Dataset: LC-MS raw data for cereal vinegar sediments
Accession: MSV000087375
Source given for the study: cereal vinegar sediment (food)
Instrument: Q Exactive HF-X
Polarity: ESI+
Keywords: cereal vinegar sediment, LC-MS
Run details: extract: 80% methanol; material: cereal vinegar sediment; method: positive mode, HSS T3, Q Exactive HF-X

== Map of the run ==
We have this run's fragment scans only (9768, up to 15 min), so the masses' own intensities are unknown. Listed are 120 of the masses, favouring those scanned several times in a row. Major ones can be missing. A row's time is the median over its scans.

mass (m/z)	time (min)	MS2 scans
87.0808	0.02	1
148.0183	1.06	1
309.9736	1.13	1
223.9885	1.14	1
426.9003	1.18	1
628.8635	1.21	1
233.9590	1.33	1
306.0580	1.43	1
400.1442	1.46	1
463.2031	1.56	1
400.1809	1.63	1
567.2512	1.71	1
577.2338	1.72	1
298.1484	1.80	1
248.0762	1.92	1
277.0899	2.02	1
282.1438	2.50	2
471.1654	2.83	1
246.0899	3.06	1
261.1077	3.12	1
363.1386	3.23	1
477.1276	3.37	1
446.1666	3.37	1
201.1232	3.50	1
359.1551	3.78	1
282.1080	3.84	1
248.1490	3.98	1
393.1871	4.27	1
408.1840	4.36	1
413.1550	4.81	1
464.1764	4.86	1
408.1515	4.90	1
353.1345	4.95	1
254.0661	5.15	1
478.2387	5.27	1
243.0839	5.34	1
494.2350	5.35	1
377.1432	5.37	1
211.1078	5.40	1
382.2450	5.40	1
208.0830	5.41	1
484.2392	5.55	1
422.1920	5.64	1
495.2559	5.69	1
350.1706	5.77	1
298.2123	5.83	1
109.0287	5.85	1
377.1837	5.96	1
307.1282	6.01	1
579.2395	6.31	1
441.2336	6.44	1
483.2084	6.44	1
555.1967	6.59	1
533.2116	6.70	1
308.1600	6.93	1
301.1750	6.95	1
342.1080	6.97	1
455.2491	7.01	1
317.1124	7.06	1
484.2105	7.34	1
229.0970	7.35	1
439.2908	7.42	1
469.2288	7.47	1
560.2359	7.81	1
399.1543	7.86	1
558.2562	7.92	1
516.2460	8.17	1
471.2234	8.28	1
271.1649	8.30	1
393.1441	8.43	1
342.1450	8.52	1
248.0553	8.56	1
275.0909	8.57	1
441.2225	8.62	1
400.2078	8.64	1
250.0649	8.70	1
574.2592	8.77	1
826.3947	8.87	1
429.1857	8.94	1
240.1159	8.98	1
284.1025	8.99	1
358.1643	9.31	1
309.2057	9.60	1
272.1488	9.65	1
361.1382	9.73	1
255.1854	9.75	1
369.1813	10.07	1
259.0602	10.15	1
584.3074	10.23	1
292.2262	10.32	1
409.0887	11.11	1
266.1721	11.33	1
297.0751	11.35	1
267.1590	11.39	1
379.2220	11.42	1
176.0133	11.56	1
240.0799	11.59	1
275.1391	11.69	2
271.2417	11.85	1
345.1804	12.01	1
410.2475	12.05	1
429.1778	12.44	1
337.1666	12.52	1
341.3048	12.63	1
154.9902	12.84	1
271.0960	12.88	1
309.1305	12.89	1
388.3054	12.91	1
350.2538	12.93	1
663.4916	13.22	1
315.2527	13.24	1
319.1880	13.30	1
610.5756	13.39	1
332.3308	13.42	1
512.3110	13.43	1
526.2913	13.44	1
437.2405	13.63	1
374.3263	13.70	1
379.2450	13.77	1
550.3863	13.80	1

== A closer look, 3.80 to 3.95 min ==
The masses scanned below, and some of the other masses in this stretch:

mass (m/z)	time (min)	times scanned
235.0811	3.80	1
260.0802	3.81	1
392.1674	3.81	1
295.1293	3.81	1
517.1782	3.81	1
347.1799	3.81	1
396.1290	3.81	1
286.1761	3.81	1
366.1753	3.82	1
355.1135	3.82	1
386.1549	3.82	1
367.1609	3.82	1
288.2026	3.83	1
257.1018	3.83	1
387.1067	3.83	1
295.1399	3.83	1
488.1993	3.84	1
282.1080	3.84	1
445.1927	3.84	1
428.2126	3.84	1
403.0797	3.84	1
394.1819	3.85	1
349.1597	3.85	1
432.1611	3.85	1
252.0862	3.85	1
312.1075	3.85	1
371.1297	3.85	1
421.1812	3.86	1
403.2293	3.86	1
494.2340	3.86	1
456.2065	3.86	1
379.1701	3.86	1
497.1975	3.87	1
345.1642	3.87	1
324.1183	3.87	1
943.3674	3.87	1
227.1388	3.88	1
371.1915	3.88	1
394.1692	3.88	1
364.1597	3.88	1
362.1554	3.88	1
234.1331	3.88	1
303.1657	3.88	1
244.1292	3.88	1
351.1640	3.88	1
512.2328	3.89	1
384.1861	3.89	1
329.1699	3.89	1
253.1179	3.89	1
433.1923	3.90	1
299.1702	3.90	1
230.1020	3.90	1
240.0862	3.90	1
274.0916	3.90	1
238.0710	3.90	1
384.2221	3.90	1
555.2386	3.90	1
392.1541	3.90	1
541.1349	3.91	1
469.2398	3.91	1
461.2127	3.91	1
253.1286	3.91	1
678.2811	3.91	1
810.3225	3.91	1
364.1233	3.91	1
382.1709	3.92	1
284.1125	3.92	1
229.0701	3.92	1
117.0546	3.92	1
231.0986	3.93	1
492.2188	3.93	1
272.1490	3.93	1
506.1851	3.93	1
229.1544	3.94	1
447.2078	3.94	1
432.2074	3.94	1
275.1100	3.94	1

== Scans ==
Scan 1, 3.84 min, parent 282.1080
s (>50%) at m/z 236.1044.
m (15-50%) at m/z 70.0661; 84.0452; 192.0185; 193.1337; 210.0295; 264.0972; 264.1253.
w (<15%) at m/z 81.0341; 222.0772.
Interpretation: C12H16N3O5+; most likely C12H15N3O5 as [M+H]+. No structure assigned. (p = 0.81). Class: Carboxylic acids and derivatives.
Peak assignments:
236.1044 C11H14N3O3+ loss of CH2O2
222.0772 C11H12NO4+ loss of CH4N2O
84.0452 C4H6NO+
81.0341 C5H5O+
70.0661 C4H8N+

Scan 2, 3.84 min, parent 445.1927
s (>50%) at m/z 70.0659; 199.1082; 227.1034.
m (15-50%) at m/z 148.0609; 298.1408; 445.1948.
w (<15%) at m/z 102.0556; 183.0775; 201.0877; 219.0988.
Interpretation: C18H29N4O9+; most likely C18H28N4O9 as [M+H]+. No structure assigned. (p = 1.00). Class: Polypeptides.
Peak assignments:
445.1948 C18H29N4O9+ (precursor)
298.1408 C13H20N3O5+
227.1034 C10H15N2O4+
219.0988 C8H15N2O5+
201.0877 C8H13N2O4+
199.1082 C9H15N2O3+
183.0775 C8H11N2O3+
148.0609 C5H10NO4+
102.0556 C4H8NO2+
70.0659 C4H8N+

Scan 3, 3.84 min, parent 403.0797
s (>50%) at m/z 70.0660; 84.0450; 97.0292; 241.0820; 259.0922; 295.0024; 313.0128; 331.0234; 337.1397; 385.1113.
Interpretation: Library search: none. No confident formula. Fragments with one fitting formula: 97.0292 C5H5O2+, 84.0450 C4H6NO+, 70.0660 C4H8N+.

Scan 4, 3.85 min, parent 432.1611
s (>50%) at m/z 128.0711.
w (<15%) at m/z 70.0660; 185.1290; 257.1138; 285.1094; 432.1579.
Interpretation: Tentative composition C17H26N3O10+. (p = 0.85).
Peak assignments:
432.1579 C17H26N3O10+ (precursor)
285.1094 C12H17N2O6+
257.1138 C11H17N2O5+
185.1290 C9H17N2O2+
128.0711 C6H10NO2+

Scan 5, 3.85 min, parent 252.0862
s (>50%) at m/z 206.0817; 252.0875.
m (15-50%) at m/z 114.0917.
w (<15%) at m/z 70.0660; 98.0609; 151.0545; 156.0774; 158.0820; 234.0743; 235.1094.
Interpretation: Ion formula C12H14NO5+; adduct and structure open. (p = 1.00).
Peak assignments:
252.0875 C12H14NO5+ (precursor)
206.0817 C11H12NO3+ loss of CH2O2
98.0609 C5H8NO+
70.0660 C4H8N+

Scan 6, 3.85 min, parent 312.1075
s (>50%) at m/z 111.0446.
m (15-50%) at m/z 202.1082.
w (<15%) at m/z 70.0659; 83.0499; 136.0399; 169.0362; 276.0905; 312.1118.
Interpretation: C14H18NO7+; most likely C14H17NO7 as [M+H]+. No structure assigned. (p = 0.73).
Peak assignments:
312.1118 C14H18NO7+ (precursor)
136.0399 C7H6NO2+
111.0446 C6H7O2+
83.0499 C5H7O+
70.0659 C4H8N+

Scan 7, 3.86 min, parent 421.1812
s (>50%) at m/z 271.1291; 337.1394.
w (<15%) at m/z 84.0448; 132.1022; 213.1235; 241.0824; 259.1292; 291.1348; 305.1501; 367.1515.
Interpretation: C17H29N2O10+; most likely C17H28N2O10 as [M+H]+. No structure assigned. (p = 0.82).
Peak assignments:
367.1515 C17H23N2O7+ loss of 3 H2O
305.1501 C16H21N2O4+
291.1348 C15H19N2O4+
271.1291 C12H19N2O5+
259.1292 C11H19N2O5+
241.0824 C10H13N2O5+
213.1235 C10H17N2O3+
132.1022 C6H14NO2+
84.0448 C4H6NO+

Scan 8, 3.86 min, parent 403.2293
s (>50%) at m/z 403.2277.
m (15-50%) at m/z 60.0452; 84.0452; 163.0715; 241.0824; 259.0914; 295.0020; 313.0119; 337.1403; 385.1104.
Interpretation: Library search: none. No confident formula. Fragments with one fitting formula: 84.0452 C4H6NO+.

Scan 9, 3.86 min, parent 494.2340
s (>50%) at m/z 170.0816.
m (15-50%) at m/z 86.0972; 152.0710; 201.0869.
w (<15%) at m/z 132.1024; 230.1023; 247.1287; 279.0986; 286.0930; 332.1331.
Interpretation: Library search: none. No confident formula. Fragments with one fitting formula: 170.0816 C8H12NO3+, 152.0710 C8H10NO2+, 132.1024 C6H14NO2+, 86.0972 C5H12N+.

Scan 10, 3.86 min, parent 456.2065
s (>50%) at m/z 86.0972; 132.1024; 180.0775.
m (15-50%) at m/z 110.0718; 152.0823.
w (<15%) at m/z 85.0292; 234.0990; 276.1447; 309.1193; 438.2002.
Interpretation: C18H34NO12+; most likely C18H33NO12 as [M+H]+. No structure assigned. (p = 0.88).
Peak assignments:
438.2002 C18H32NO11+ loss of H2O
309.1193 C12H21O9+
276.1447 C12H22NO6+
234.0990 C9H16NO6+
132.1024 C6H14NO2+
86.0972 C5H12N+
85.0292 C4H5O2+

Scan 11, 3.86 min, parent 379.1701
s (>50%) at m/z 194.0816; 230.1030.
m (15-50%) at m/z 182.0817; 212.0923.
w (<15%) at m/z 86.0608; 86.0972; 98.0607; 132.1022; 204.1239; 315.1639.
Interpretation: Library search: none. Ranked ion formulas (unconfirmed): C15H27N2O9+, score 0.50. Fragments with one fitting formula: 132.1022 C6H14NO2+, 98.0607 C5H8NO+, 86.0972 C5H12N+, 86.0608 C4H8NO+.

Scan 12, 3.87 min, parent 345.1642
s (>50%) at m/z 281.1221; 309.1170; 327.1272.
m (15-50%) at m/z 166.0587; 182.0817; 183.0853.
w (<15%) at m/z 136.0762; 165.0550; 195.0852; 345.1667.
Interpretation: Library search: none. No confident formula. Fragments with one fitting formula: 136.0762 C8H10NO+.

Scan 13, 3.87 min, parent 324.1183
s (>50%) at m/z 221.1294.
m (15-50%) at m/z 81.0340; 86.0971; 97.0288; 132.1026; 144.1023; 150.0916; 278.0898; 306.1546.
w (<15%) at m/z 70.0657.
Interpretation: Tentative composition C14H18N3O6+. Another ion of the same compound would help confirm this. (p = 0.67).
Peak assignments:
221.1294 C12H17N2O2+
150.0916 C9H12NO+
144.1023 C7H14NO2+
132.1026 C6H14NO2+
97.0288 C5H5O2+
86.0971 C5H12N+
81.0340 C5H5O+
70.0657 C4H8N+

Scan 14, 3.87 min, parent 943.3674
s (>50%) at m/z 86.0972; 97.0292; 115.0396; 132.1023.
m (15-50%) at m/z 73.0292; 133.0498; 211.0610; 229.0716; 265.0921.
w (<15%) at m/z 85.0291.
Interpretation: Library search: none. No confident formula. Fragments with one fitting formula: 132.1023 C6H14NO2+, 115.0396 C5H7O3+, 97.0292 C5H5O2+, 86.0972 C5H12N+, 85.0291 C4H5O2+, 73.0292 C3H5O2+.

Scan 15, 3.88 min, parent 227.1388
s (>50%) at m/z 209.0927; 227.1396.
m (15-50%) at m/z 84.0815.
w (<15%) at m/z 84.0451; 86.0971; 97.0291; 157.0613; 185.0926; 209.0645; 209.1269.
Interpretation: C11H19N2O3+; most likely C11H18N2O3 as [M+H]+. No structure assigned. (p = 0.92). Class: Carboxylic acids and derivatives.
Peak assignments:
227.1396 C11H19N2O3+ (precursor)
185.0926 C8H13N2O3+ loss of C3H6
157.0613 C6H9N2O3+ loss of C5H10
97.0291 C5H5O2+
86.0971 C5H12N+
84.0815 C5H10N+
84.0451 C4H6NO+

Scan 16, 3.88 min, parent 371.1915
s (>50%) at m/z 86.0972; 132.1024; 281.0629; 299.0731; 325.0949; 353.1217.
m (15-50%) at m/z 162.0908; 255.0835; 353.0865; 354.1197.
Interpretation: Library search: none. No confident formula. Fragments with one fitting formula: 132.1024 C6H14NO2+, 86.0972 C5H12N+.

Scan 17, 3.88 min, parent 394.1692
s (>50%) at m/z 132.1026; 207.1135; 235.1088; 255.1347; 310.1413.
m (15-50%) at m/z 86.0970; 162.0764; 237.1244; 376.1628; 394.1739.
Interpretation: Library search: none. No confident formula. Fragments with one fitting formula: 132.1026 C6H14NO2+, 86.0970 C5H12N+.

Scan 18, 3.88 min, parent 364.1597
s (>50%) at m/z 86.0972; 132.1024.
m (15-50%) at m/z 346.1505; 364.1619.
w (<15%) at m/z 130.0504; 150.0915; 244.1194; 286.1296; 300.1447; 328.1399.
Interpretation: Ion formula C15H26NO9+; adduct and structure open. (p = 0.99).
Peak assignments:
364.1619 C15H26NO9+ (precursor)
346.1505 C15H24NO8+ loss of H2O
328.1399 C15H22NO7+ loss of 2 H2O
286.1296 C13H20NO6+ loss of C2H6O3
244.1194 C11H18NO5+
132.1024 C6H14NO2+
130.0504 C5H8NO3+
86.0972 C5H12N+

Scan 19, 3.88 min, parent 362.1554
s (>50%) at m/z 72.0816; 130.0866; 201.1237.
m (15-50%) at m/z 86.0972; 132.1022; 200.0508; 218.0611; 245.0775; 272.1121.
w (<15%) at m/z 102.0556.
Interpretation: C14H24N3O8+; most likely C14H23N3O8 as [M+H]+. No structure assigned. (p = 0.97).
Peak assignments:
245.0775 C9H13N2O6+
201.1237 C9H17N2O3+
132.1022 C6H14NO2+
130.0866 C6H12NO2+
102.0556 C4H8NO2+
86.0972 C5H12N+
72.0816 C4H10N+

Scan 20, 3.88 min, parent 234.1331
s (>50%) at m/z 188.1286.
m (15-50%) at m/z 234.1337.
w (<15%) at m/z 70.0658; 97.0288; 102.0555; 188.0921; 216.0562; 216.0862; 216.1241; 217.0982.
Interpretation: C10H20NO5+; most likely C10H19NO5 as [M+H]+. No structure assigned. (p = 0.96). Class: Carboxylic acids and derivatives.
Peak assignments:
234.1337 C10H20NO5+ (precursor)
216.1241 C10H18NO4+ loss of H2O
188.1286 C9H18NO3+ loss of CH2O2
188.0921 C8H14NO4+ loss of C2H6O
102.0555 C4H8NO2+
97.0288 C5H5O2+
70.0658 C4H8N+

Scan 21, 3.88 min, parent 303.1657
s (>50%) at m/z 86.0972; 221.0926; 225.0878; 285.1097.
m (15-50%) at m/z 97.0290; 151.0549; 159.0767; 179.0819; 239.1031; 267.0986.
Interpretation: Tentative composition C12H23N4O5+. The call may need more than this one scan. (p = 0.53).
Candidates for C12H22N4O5 [M+H]+, with the chance of each:
15% Gly-Val-Gln, CC(C)C(NC(=O)CN)C(=O)NC(CCC(N)=O)C(=O)O
85% none of these
Peak assignments:
239.1031 C11H15N2O4+
225.0878 C10H13N2O4+
221.0926 C11H13N2O3+
179.0819 C9H11N2O2+
159.0767 C6H11N2O3+
97.0290 C5H5O2+
86.0972 C5H12N+

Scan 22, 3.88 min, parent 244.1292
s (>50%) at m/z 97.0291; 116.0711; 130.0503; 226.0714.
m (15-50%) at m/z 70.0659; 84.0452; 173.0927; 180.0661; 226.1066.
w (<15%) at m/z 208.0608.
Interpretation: C10H18N3O4+; most likely C10H17N3O4 as [M+H]+. No structure assigned. (p = 0.86).
Peak assignments:
180.0661 C9H10NO3+
173.0927 C7H13N2O3+ loss of C3H5NO
130.0503 C5H8NO3+
116.0711 C5H10NO2+
97.0291 C5H5O2+
84.0452 C4H6NO+
70.0659 C4H8N+

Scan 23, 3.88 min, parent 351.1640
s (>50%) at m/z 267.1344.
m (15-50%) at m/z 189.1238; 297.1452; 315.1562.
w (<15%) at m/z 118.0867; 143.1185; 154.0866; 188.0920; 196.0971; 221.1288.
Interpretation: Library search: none. No confident formula. Fragments with one fitting formula: 154.0866 C8H12NO2+, 118.0867 C5H12NO2+.

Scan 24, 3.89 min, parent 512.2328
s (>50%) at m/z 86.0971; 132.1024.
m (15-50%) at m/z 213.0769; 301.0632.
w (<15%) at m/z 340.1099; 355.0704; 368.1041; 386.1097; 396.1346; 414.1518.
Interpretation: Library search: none. No confident formula. Fragments with one fitting formula: 132.1024 C6H14NO2+, 86.0971 C5H12N+.

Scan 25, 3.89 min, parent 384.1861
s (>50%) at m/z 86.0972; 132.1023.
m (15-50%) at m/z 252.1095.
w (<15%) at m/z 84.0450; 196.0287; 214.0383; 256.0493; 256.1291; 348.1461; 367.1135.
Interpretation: Tentative composition C15H30NO10+. Another ion of the same compound would help confirm this. (p = 0.79).
Peak assignments:
252.1095 C9H18NO7+
132.1023 C6H14NO2+
86.0972 C5H12N+

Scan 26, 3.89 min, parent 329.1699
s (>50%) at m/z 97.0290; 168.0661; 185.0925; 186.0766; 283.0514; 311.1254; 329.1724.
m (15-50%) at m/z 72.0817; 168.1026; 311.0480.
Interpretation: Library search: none. Ranked ion formulas (unconfirmed): C15H25N2O6+, score 0.44. Fragments with one fitting formula: 168.1026 C9H14NO2+, 168.0661 C8H10NO3+, 97.0290 C5H5O2+.

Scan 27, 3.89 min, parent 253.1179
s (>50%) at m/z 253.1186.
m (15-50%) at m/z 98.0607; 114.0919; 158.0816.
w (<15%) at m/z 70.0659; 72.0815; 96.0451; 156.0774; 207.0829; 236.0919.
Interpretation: Ion formula C12H17N2O4+; adduct and structure open. Possibly formed in the source. (p = 0.98).
Peak assignments:
253.1186 C12H17N2O4+ (precursor)
236.0919 C12H14NO4+ loss of NH3
158.0816 C7H12NO3+ loss of C5H5NO
114.0919 C6H12NO+
98.0607 C5H8NO+
96.0451 C5H6NO+
72.0815 C4H10N+
70.0659 C4H8N+

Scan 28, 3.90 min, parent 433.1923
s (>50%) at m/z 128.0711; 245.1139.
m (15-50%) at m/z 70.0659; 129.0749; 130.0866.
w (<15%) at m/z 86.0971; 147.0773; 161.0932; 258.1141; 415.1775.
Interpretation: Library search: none. Ranked ion formulas (unconfirmed): C17H29N4O9+, score 0.24. Fragments with one fitting formula: 161.0932 C6H13N2O3+, 147.0773 C5H11N2O3+, 130.0866 C6H12NO2+, 128.0711 C6H10NO2+, 86.0971 C5H12N+, 70.0659 C4H8N+.

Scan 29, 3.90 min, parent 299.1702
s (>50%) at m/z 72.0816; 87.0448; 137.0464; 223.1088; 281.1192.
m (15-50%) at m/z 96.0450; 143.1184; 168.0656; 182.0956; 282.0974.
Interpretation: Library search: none. No confident formula. Fragments with one fitting formula: 143.1184 C7H15N2O+, 137.0464 C5H5N4O+, 96.0450 C5H6NO+, 87.0448 C4H7O2+.

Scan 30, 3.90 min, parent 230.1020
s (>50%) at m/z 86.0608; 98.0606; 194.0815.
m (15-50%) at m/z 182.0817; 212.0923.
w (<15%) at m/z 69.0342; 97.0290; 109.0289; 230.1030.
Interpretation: Ion formula C10H16NO5+; adduct and structure open. (p = 1.00).
Peak assignments:
230.1030 C10H16NO5+ (precursor)
212.0923 C10H14NO4+ loss of H2O
194.0815 C10H12NO3+ loss of 2 H2O
182.0817 C9H12NO3+ loss of CH4O2
109.0289 C6H5O2+
98.0606 C5H8NO+
97.0290 C5H5O2+
86.0608 C4H8NO+

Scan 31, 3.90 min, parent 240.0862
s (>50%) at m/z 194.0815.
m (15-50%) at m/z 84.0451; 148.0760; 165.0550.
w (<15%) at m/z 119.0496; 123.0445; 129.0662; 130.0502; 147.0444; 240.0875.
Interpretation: C11H14NO5+; most likely C11H13NO5 as [M+H]+. No structure assigned. (p = 0.99). Class: Carboxylic acids and derivatives.
Candidates for C11H13NO5 [M+H]+, with the chance of each:
21% 2-(carboxymethylamino)-3-(4-hydroxyphenyl)propanoic acid, O=C(O)CNC(Cc1ccc(O)cc1)C(=O)O
79% none of these
Peak assignments:
240.0875 C11H14NO5+ (precursor)
194.0815 C10H12NO3+ loss of CH2O2
165.0550 C9H9O3+ loss of C2H5NO2
148.0760 C9H10NO+ loss of C2H4O4
147.0444 C9H7O2+ loss of C2H7NO3
130.0502 C5H8NO3+
123.0445 C7H7O2+
119.0496 C8H7O+
84.0451 C4H6NO+

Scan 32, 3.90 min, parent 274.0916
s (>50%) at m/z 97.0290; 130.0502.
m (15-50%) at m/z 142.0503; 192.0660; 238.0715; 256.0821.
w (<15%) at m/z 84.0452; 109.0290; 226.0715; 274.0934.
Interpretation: Ion formula C11H16NO7+; adduct and structure open. (p = 0.99). Class: Carboxylic acids and derivatives.
Peak assignments:
274.0934 C11H16NO7+ (precursor)
256.0821 C11H14NO6+ loss of H2O
238.0715 C11H12NO5+ loss of 2 H2O
226.0715 C10H12NO5+ loss of CH4O2
192.0660 C10H10NO3+
142.0503 C6H8NO3+
130.0502 C5H8NO3+
109.0290 C6H5O2+
97.0290 C5H5O2+
84.0452 C4H6NO+

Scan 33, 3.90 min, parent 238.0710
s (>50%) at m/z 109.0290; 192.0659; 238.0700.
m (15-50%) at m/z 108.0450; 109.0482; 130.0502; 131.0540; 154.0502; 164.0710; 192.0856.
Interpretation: Ion formula C11H12NO5+; adduct and structure open. (p = 1.00). Class: Carboxylic acids and derivatives.
Peak assignments:
238.0700 C11H12NO5+ (precursor)
192.0659 C10H10NO3+ loss of CH2O2
164.0710 C9H10NO2+ loss of C2H2O3
154.0502 C7H8NO3+ loss of C4H4O2
130.0502 C5H8NO3+
109.0290 C6H5O2+
108.0450 C6H6NO+

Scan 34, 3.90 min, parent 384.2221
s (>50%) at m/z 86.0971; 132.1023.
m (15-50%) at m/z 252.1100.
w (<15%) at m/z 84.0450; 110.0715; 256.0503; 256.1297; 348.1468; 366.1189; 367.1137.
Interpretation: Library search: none. Ranked ion formulas (unconfirmed): C16H34NO9+, score 0.48. Fragments with one fitting formula: 132.1023 C6H14NO2+, 86.0971 C5H12N+.

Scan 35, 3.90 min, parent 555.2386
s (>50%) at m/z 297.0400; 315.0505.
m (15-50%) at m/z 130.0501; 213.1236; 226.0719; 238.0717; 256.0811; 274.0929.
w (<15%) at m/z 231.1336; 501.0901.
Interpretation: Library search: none. No confident formula. Precursor loses C12H20O10 to 231.1336. Fragments with one fitting formula: 130.0501 C5H8NO3+.

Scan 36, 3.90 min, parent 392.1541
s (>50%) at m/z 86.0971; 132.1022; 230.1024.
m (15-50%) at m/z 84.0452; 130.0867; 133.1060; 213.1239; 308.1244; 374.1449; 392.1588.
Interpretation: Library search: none. No confident formula. Precursor loses H2O to 374.1449, C6H10O5 to 230.1024. Fragments with one fitting formula: 132.1022 C6H14NO2+, 130.0867 C6H12NO2+, 86.0971 C5H12N+, 84.0452 C4H6NO+.

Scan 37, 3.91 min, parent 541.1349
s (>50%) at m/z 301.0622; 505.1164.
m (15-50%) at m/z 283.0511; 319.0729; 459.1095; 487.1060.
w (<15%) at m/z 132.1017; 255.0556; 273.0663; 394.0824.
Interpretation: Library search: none. Ranked ion formulas (unconfirmed): C23H24F3N4O6S+, score 0.19; C28H21N4O8+, score 0.15. Precursor loses 2 H2O to 505.1164, 3 H2O to 487.1060.

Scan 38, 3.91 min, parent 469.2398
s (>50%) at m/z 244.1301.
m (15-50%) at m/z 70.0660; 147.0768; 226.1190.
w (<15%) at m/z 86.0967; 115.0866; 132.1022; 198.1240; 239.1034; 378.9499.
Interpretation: Tentative composition C20H33N6O7+. (p = 0.77).
Candidates for C20H32N6O7 [M+H]+, with the chance of each:
6% CC(NC(=O)C1CCCN1)C(=O)NCC(=O)N1CCCC1C(=O)NC(C)C(=O)NCC(=O)O
4% NC(=O)CCC(NC(=O)C1CCCN1C(=O)C(CCC(N)=O)NC(=O)C1CCCN1)C(=O)O (in silico)
3% NC(=O)CCC(NC(=O)C1CCCN1)C(=O)NC(CCC(N)=O)C(=O)N1CCCC1C(=O)O (in silico)
3% NC(=O)CCC(N)C(=O)N1CCCC1C(=O)N1CCCC1C(=O)NC(CCC(N)=O)C(=O)O (in silico)
84% none of these
Peak assignments:
244.1301 C10H18N3O4+
239.1034 C11H15N2O4+
226.1190 C10H16N3O3+
198.1240 C9H16N3O2+
147.0768 C5H11N2O3+
132.1022 C6H14NO2+
115.0866 C5H11N2O+
86.0967 C5H12N+
70.0660 C4H8N+

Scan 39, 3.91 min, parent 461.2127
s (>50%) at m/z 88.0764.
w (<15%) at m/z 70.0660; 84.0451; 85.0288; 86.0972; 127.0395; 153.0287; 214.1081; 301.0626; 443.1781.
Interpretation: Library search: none. Ranked ion formulas (unconfirmed): C20H33N2O10+, score 0.58. Assuming C20H33N2O10+: assigned product ions: 214.1081 C10H16NO4+, 127.0395 C6H7O3+, 88.0764 C4H10NO+, 86.0972 C5H12N+, 85.0288 C4H5O2+, 84.0451 C4H6NO+, 70.0660 C4H8N+.

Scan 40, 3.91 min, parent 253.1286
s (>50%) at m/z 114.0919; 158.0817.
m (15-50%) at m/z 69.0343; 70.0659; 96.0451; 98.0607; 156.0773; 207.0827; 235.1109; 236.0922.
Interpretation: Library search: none. No confident formula. Fragments with one fitting formula: 158.0817 C7H12NO3+, 156.0773 C6H10N3O2+, 114.0919 C6H12NO+, 98.0607 C5H8NO+, 96.0451 C5H6NO+, 70.0659 C4H8N+.

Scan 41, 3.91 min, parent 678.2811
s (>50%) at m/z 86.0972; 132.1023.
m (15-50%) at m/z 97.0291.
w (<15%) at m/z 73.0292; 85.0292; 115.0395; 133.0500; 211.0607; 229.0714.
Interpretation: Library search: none. Ranked ion formulas (unconfirmed): C39H40N3O8+, score 0.09. Fragments with one fitting formula: 133.0500 C5H9O4+, 132.1023 C6H14NO2+, 115.0395 C5H7O3+, 97.0291 C5H5O2+, 86.0972 C5H12N+.

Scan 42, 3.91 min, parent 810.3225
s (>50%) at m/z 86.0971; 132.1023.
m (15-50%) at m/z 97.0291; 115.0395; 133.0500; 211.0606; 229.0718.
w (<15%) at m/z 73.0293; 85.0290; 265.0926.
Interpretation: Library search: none. No confident formula. Fragments with one fitting formula: 133.0500 C5H9O4+, 132.1023 C6H14NO2+, 115.0395 C5H7O3+, 97.0291 C5H5O2+, 86.0971 C5H12N+, 85.0290 C4H5O2+.

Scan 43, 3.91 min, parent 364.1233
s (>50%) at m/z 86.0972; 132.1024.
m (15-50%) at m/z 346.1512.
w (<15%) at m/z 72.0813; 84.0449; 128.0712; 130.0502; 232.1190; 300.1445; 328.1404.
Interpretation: Tentative composition C14H22NO10+. (p = 0.56).
Peak assignments:
232.1190 C10H18NO5+
132.1024 C6H14NO2+
130.0502 C5H8NO3+
86.0972 C5H12N+
84.0449 C4H6NO+

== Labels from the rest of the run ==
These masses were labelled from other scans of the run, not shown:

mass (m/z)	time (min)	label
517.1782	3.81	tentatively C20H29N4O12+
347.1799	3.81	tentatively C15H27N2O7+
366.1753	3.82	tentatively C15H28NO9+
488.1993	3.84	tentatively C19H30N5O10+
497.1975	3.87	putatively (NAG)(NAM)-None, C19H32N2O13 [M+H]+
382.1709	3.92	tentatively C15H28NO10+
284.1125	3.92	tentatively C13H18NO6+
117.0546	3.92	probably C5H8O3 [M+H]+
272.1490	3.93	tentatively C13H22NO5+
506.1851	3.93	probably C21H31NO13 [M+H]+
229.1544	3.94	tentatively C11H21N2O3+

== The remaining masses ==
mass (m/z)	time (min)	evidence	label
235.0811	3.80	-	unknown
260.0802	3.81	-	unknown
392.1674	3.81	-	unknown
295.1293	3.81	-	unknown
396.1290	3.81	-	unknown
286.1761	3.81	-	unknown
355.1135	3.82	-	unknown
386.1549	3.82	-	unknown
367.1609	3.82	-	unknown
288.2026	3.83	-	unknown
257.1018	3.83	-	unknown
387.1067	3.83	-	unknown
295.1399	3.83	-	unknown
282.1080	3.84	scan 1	probably C12H15N3O5 [M+H]+
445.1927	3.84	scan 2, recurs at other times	probably C18H28N4O9 [M+H]+ (perhaps background, or a peak's tail)
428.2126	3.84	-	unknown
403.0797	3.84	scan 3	unknown
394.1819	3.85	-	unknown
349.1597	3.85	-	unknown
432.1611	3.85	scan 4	tentatively C17H26N3O10+
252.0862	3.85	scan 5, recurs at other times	C12H14NO5+ (perhaps background, or a peak's tail)
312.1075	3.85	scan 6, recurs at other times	probably C14H17NO7 [M+H]+ (perhaps background, or a peak's tail)
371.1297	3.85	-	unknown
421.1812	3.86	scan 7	probably C17H28N2O10 [M+H]+
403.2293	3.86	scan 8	unknown
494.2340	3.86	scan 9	unknown
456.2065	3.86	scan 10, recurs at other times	probably C18H33NO12 [M+H]+ (perhaps background, or a peak's tail)
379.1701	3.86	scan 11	unknown
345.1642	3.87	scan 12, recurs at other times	unknown (perhaps background, or a peak's tail)
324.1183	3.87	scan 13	tentatively C14H18N3O6+
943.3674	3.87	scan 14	unknown
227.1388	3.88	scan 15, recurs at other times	probably C11H18N2O3 [M+H]+ (perhaps background, or a peak's tail)
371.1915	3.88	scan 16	unknown
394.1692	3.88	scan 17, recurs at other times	unknown (perhaps background, or a peak's tail)
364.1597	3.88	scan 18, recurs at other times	C15H26NO9+ (perhaps background, or a peak's tail)
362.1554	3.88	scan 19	probably C14H23N3O8 [M+H]+
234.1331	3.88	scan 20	probably C10H19NO5 [M+H]+
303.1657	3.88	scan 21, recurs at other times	tentatively C12H23N4O5+ (perhaps background, or a peak's tail)
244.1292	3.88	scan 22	probably C10H17N3O4 [M+H]+
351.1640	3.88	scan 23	unknown
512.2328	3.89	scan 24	unknown
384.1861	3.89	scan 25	tentatively C15H30NO10+
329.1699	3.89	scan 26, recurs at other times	unknown (perhaps background, or a peak's tail)
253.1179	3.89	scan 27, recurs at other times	C12H17N2O4+ (perhaps background, or a peak's tail)
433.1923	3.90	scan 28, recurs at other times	unknown (perhaps background, or a peak's tail)
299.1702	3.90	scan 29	unknown
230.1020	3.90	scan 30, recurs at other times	C10H16NO5+ (perhaps background, or a peak's tail)
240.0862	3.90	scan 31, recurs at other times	probably C11H13NO5 [M+H]+ (perhaps background, or a peak's tail)
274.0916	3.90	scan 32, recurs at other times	C11H16NO7+ (perhaps background, or a peak's tail)
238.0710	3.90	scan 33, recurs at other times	C11H12NO5+ (perhaps background, or a peak's tail)
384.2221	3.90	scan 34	unknown
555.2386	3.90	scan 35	unknown
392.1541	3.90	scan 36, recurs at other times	unknown (perhaps background, or a peak's tail)
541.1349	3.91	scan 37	unknown
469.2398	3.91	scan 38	tentatively C20H33N6O7+
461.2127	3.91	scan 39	unknown
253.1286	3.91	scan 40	unknown
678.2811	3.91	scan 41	unknown
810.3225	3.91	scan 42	unknown
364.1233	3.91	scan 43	tentatively C14H22NO10+
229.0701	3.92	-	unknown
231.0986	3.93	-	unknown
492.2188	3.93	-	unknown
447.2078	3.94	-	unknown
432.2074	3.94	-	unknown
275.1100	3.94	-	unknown